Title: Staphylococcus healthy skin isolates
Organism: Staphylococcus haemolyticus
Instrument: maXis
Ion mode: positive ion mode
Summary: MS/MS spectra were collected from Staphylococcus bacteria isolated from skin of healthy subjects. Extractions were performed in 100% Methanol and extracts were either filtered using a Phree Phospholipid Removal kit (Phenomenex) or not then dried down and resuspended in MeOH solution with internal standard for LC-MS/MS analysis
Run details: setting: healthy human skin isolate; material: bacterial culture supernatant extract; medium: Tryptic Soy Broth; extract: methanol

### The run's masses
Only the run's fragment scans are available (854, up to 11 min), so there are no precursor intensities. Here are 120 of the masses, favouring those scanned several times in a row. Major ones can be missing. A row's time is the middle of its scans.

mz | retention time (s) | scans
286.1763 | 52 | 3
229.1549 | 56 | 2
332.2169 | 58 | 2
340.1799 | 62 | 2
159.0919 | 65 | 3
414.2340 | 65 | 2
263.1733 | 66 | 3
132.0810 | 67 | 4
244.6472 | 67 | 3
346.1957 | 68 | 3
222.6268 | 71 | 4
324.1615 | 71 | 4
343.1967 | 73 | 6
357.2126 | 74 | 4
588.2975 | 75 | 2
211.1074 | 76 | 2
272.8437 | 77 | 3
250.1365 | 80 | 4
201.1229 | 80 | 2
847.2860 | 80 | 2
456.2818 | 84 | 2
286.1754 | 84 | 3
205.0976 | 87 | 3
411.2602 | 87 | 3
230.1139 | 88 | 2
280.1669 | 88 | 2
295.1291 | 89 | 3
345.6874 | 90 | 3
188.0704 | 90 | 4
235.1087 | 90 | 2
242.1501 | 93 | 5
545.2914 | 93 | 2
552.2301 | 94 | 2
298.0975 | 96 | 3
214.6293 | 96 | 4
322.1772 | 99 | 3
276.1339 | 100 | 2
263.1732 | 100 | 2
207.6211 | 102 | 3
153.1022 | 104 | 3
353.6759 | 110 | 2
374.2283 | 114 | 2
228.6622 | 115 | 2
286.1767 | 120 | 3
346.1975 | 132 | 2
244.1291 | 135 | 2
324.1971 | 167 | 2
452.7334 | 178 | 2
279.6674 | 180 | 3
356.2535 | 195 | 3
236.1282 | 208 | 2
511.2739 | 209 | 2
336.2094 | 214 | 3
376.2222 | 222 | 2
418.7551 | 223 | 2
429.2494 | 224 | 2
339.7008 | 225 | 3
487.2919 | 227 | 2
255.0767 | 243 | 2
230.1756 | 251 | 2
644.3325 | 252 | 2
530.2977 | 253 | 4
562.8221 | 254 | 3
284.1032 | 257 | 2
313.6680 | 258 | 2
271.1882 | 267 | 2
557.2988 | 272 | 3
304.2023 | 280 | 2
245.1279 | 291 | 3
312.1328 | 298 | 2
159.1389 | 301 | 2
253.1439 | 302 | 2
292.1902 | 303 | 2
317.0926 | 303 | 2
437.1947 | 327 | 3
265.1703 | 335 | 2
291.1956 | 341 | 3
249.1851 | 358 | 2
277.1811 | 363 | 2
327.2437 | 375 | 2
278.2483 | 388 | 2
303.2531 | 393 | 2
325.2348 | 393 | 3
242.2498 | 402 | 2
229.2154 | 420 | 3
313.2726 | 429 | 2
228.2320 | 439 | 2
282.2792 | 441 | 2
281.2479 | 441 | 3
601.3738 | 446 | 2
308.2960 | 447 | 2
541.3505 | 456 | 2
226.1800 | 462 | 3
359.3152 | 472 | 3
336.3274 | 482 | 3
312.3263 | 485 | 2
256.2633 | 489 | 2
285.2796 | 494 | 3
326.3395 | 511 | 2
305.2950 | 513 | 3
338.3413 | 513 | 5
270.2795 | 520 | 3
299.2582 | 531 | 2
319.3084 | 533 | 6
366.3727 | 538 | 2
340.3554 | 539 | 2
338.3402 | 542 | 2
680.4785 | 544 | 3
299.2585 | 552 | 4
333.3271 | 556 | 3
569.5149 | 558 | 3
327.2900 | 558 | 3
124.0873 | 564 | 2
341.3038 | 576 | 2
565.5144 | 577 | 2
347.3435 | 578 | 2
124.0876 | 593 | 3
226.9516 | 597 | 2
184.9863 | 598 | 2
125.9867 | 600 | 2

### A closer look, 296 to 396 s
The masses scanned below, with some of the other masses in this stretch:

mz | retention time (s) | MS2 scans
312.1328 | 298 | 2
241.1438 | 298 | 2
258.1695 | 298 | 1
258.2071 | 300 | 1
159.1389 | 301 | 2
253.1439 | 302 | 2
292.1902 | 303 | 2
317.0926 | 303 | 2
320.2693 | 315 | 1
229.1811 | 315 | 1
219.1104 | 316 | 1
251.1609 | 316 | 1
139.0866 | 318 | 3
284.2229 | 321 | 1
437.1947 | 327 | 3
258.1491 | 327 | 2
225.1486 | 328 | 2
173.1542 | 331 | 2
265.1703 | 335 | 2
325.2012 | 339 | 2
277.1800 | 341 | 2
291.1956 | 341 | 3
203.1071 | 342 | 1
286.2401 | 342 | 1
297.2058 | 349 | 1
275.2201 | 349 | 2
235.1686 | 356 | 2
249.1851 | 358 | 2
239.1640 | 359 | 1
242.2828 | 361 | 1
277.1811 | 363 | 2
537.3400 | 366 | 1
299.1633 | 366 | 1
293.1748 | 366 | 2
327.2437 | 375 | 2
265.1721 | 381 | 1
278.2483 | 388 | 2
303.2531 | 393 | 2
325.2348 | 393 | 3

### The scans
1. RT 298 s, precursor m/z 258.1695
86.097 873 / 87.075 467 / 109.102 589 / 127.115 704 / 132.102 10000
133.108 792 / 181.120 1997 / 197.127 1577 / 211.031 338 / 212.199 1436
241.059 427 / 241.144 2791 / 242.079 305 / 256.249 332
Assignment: Likely formula C13H23NO4 ([M+H]+, ion C13H24NO4+). Estimated probability 0.80. Class: Carboxylic acids and derivatives.
Annotated peaks: 241.144 C13H21O4+ | 181.120 C11H17O2+ | 132.102 C6H14NO2+ | 109.102 C8H13+ | 86.097 C5H12N+

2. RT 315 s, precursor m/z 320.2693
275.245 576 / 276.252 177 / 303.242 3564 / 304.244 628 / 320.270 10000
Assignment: Composition C19H34N3O+; not identified further. A better scan would help confirm this. Estimated probability 0.93.
Annotated peaks: 320.270 C19H34N3O+ precursor | 303.242 C19H31N2O+ | 275.245 C18H31N2+

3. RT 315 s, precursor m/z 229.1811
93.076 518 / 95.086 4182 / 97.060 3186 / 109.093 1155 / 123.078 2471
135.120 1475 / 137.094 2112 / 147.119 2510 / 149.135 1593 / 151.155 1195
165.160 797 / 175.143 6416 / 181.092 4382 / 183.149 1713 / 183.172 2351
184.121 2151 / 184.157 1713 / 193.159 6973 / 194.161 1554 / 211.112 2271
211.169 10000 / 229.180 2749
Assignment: Tentative composition C13H25O3+. Much of the strong signal is not assigned to this ion.

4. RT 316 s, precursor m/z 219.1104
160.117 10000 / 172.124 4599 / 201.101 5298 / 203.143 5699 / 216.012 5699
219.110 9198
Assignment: Tentative composition C10H16N2NaO2+. Another ion of the same compound would help confirm this.

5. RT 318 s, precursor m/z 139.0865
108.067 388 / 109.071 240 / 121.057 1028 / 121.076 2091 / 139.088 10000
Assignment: Likely formula C7H10N2O ([M+H]+, ion C7H11N2O+). Estimated probability 0.90.
Annotated peaks: 139.088 C7H11N2O+ precursor | 121.076 C7H9N2+
Possible structures for C7H10N2O [M+H]+ (probability): 2-(2-methylidene-1H-pyrazin-3-yl)ethanol, C=C1NC=CN=C1CCO, p=28% | (5-ethenyl-1-methylimidazol-2-yl)methanol, C=Cc1cnc(CO)n1C, p=11% | 3-(2-methyl-1H-imidazol-5-yl)prop-2-en-1-ol, Cc1ncc(C=CCO)[nH]1, p=9% | not listed, p=52%

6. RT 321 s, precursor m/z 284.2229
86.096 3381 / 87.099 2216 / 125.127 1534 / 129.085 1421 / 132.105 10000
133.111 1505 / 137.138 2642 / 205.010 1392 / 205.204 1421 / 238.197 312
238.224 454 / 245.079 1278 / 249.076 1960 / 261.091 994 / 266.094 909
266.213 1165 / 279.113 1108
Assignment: Tentative composition C16H30NO3+. A better scan would help confirm this. Much of the strong signal is not assigned to this ion.

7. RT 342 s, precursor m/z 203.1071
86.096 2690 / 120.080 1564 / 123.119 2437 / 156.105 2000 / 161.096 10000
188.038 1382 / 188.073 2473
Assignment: Mass differences fit C2H2O to 161.096. Fragments with one fitting formula: 86.096 C5H12N+. Often a marker: 86.096 (leucine or isoleucine immonium); isomers are possible. No confident formula. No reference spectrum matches.

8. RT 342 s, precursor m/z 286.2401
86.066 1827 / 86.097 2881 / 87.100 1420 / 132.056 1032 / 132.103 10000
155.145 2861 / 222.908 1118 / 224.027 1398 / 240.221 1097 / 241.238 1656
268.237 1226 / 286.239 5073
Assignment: Likely formula C16H31NO3 ([M+H]+, ion C16H32NO3+). A better scan would help confirm this. Estimated probability 0.89.
Annotated peaks: 286.239 C16H32NO3+ precursor | 155.145 C10H19O+ | 132.103 C6H14NO2+ | 86.097 C5H12N+
Possible structures for C16H31NO3 [M+H]+ (probability): 2-(decanoylamino)hexanoic acid, CCCCCCCCCC(=O)NC(CCCC)C(=O)O, p=21% | Leu-C10:0, CCCCCCCCCC(=O)NC(CC(C)C)C(=O)O, p=9% | 2-(decanoylamino)-3-methylpentanoic acid, CCCCCCCCCC(=O)NC(C(=O)O)C(C)CC (in silico), p=3% | not listed, p=67%

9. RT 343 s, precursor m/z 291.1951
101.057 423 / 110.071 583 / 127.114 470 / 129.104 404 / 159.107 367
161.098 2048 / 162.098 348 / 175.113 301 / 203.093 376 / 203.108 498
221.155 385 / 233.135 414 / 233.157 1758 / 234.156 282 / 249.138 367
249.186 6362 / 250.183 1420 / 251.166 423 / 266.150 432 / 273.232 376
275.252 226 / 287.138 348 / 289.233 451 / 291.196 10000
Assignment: Composition C18H27O3+; not identified further. Estimated probability 0.94.
Annotated peaks: 291.196 C18H27O3+ precursor | 251.166 C15H23O3+ | 249.186 C16H25O2+ | 221.155 C14H21O2+ | 203.108 C13H15O2+ | 175.113 C12H15O+ | 161.098 C11H13O+
Possible structures for C18H26O3 [M+H]+ (probability): Octinoxate, CCCCC(CC)COC(=O)C=Cc1ccc(OC)cc1, p=13% | not listed, p=87%

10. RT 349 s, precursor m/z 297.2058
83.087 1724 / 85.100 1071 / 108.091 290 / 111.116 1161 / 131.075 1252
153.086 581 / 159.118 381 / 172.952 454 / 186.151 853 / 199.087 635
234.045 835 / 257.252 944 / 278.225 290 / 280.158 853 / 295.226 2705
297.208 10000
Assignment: Fragments with one fitting formula: 111.116 C8H15+, 85.100 C6H13+, 83.087 C6H11+. No confident formula. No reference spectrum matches.

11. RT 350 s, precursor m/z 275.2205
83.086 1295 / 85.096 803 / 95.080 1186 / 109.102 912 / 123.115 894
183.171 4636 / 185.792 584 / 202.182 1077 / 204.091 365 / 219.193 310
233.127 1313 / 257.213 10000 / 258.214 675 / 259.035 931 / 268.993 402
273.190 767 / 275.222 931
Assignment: Probably MG 12:0, C15H30O4, as [M+H]+. A better scan would help confirm this. Estimated probability 0.82.
Annotated peaks: 275.222 C15H31O4+ precursor | 257.213 C15H29O3+ | 109.102 C8H13+ | 83.086 C6H11+

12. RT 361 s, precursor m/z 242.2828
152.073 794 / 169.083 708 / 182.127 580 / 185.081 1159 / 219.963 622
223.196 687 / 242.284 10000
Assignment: Tentative composition C16H36N+.

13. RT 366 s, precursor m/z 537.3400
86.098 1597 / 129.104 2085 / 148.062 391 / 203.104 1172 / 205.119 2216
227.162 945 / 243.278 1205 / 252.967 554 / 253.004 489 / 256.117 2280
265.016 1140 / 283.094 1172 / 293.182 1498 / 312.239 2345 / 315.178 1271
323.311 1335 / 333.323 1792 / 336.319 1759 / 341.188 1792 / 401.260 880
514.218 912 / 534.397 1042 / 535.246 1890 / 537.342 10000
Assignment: Fragments with one fitting formula: 129.104 C6H13N2O+, 86.098 C5H12N+. Often a marker: 86.098 (leucine or isoleucine immonium); isomers are possible. No confident formula. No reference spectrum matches.

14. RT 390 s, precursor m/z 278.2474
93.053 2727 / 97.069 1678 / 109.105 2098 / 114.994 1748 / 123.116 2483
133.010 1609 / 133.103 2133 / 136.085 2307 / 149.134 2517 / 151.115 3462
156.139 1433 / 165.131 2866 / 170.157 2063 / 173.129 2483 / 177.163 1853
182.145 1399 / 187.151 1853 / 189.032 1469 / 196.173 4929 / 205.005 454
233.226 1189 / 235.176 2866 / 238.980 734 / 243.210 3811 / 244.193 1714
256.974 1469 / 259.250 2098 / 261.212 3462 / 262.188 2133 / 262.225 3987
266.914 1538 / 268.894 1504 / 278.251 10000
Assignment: Mass differences fit H2O + NH3 to 243.210, CH3NO to 233.226. Fragments with one fitting formula: 149.134 C11H17+. No confident formula. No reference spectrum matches.

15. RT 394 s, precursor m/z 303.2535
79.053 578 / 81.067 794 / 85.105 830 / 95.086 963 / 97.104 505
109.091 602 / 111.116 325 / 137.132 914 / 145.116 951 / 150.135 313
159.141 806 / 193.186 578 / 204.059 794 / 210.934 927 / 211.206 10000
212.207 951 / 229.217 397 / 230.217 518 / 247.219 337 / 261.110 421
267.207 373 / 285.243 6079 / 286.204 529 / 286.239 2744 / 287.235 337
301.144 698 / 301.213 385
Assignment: Tentatively the lipid MG 14:0 (C17H34O4, [M+H]+). Estimated probability 0.58.
Annotated peaks: 285.243 C17H33O3+ | 211.206 C14H27O+ | 137.132 C10H17+ | 95.086 C7H11+ | 79.053 C6H7+

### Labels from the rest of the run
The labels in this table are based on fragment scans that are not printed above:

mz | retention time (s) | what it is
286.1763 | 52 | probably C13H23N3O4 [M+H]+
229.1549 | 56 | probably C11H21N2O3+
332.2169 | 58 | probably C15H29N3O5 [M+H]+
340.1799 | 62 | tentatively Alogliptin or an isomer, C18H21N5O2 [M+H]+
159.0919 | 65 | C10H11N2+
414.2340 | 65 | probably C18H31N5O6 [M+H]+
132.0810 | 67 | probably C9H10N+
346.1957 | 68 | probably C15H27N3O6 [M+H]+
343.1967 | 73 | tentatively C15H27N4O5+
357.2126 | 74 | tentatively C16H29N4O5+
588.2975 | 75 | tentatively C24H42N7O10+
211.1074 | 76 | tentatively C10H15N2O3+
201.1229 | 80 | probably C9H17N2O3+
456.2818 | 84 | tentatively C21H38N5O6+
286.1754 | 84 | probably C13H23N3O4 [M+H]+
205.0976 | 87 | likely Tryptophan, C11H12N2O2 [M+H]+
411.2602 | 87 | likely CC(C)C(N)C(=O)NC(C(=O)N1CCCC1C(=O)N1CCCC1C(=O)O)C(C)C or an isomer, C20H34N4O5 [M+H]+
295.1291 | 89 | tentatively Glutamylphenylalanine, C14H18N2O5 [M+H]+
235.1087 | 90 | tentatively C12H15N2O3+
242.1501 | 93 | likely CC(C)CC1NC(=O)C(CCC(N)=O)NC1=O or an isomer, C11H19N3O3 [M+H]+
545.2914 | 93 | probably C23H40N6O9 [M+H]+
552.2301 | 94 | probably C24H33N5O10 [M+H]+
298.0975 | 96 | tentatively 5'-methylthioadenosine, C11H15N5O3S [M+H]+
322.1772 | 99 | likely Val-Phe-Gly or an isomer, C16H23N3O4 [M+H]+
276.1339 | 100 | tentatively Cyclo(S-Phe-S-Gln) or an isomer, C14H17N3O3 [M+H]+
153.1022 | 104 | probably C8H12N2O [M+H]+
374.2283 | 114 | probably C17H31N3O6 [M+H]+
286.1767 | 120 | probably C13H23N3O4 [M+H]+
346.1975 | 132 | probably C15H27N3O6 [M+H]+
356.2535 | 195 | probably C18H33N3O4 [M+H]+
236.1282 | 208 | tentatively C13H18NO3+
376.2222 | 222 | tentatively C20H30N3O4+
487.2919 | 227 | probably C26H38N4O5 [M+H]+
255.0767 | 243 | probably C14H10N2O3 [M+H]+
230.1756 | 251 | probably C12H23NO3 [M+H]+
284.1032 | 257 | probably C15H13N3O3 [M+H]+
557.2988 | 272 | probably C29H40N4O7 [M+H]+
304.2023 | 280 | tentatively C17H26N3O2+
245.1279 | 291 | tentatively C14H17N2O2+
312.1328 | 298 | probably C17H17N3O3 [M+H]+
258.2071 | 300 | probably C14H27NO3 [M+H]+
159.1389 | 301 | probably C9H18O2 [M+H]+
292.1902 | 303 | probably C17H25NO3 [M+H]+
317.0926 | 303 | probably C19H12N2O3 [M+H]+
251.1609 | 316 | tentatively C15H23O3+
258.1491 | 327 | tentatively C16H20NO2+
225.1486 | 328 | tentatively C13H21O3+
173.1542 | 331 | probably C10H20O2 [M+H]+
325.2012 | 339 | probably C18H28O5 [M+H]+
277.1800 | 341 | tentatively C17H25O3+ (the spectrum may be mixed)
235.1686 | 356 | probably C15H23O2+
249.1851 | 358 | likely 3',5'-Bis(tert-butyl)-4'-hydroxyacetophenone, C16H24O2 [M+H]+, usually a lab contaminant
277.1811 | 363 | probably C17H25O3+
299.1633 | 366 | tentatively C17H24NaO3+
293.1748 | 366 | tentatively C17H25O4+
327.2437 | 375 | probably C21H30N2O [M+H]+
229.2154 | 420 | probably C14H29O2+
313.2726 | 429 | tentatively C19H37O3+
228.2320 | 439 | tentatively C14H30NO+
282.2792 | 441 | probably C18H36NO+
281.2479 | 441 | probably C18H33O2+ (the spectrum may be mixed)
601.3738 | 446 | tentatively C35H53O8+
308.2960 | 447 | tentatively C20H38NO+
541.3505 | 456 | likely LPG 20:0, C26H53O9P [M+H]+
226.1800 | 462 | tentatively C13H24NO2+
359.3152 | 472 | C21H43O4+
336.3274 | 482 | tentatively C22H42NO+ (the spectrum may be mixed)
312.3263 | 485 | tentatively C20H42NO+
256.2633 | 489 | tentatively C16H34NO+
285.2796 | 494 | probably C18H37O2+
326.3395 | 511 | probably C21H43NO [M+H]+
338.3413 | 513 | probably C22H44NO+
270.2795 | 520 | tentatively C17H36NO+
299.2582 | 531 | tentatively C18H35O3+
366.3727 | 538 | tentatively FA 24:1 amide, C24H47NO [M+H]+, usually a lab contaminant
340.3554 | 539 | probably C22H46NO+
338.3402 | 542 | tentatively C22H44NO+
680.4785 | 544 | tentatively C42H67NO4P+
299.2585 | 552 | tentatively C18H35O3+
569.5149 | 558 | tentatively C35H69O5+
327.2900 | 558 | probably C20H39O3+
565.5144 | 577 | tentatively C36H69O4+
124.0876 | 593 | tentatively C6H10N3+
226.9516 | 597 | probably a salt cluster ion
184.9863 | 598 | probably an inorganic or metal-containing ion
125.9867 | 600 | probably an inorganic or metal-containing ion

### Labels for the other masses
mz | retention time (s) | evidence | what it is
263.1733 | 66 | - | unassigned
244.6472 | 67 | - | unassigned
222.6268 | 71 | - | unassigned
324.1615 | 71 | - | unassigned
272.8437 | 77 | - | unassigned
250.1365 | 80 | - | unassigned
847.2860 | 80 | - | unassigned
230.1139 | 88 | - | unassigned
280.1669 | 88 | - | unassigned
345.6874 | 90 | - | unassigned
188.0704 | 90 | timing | probably [M+H-NH3]+ of the molecule that gives 205.0976 (likely Tryptophan)
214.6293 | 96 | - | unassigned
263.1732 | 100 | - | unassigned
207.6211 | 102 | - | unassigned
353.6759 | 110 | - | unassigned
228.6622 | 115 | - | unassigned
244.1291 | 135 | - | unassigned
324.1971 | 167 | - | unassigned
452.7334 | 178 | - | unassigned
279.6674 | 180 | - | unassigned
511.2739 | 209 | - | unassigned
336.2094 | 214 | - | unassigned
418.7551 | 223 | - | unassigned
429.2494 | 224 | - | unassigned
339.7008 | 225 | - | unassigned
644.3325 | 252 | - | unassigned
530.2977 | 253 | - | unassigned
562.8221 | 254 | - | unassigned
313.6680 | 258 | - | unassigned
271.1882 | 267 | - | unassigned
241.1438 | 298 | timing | probably [M+H-NH3]+ of the molecule that gives 258.1695 (C13H23NO4)
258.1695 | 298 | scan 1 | probably C13H23NO4 [M+H]+
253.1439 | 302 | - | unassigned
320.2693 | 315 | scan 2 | probably C19H34N3O+
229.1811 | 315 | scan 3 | tentatively C13H25O3+ (the spectrum may be mixed)
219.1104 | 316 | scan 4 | tentatively C10H16N2NaO2+
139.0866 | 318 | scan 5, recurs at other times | probably C7H10N2O [M+H]+ (perhaps background, or a peak's tail)
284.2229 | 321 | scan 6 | tentatively C16H30NO3+ (the spectrum may be mixed)
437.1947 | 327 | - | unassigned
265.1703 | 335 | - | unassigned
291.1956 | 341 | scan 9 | C18H27O3+
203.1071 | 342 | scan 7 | unassigned
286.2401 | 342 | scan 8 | probably C16H31NO3 [M+H]+
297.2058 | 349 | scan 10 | unassigned
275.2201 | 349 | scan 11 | likely MG 12:0, C15H30O4 [M+H]+
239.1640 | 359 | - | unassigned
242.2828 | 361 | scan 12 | tentatively C16H36N+
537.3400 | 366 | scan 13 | unassigned
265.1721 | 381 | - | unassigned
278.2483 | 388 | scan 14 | unassigned
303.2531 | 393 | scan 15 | tentatively MG 14:0, C17H34O4 [M+H]+
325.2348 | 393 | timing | probably [M+Na]+ of the molecule that gives 303.2531 (tentatively MG 14:0)
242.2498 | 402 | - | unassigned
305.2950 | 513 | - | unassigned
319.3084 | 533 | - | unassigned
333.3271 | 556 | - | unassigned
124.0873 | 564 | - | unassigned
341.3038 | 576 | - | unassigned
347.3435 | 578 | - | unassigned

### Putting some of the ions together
- At 87 s, 2 masses probably come from one molecule, likely Tryptophan (C11H12N2O2): 205.0976 [M+H]+ and 188.0704 [M+H-NH3]+.
- At 298 s, 2 masses probably come from one molecule, C13H23NO4: 258.1695 [M+H]+ and 241.1438 [M+H-NH3]+.
- At 393 s, 2 masses probably come from one molecule, tentatively MG 14:0 (C17H34O4): 303.2531 [M+H]+ and 325.2348 [M+Na]+.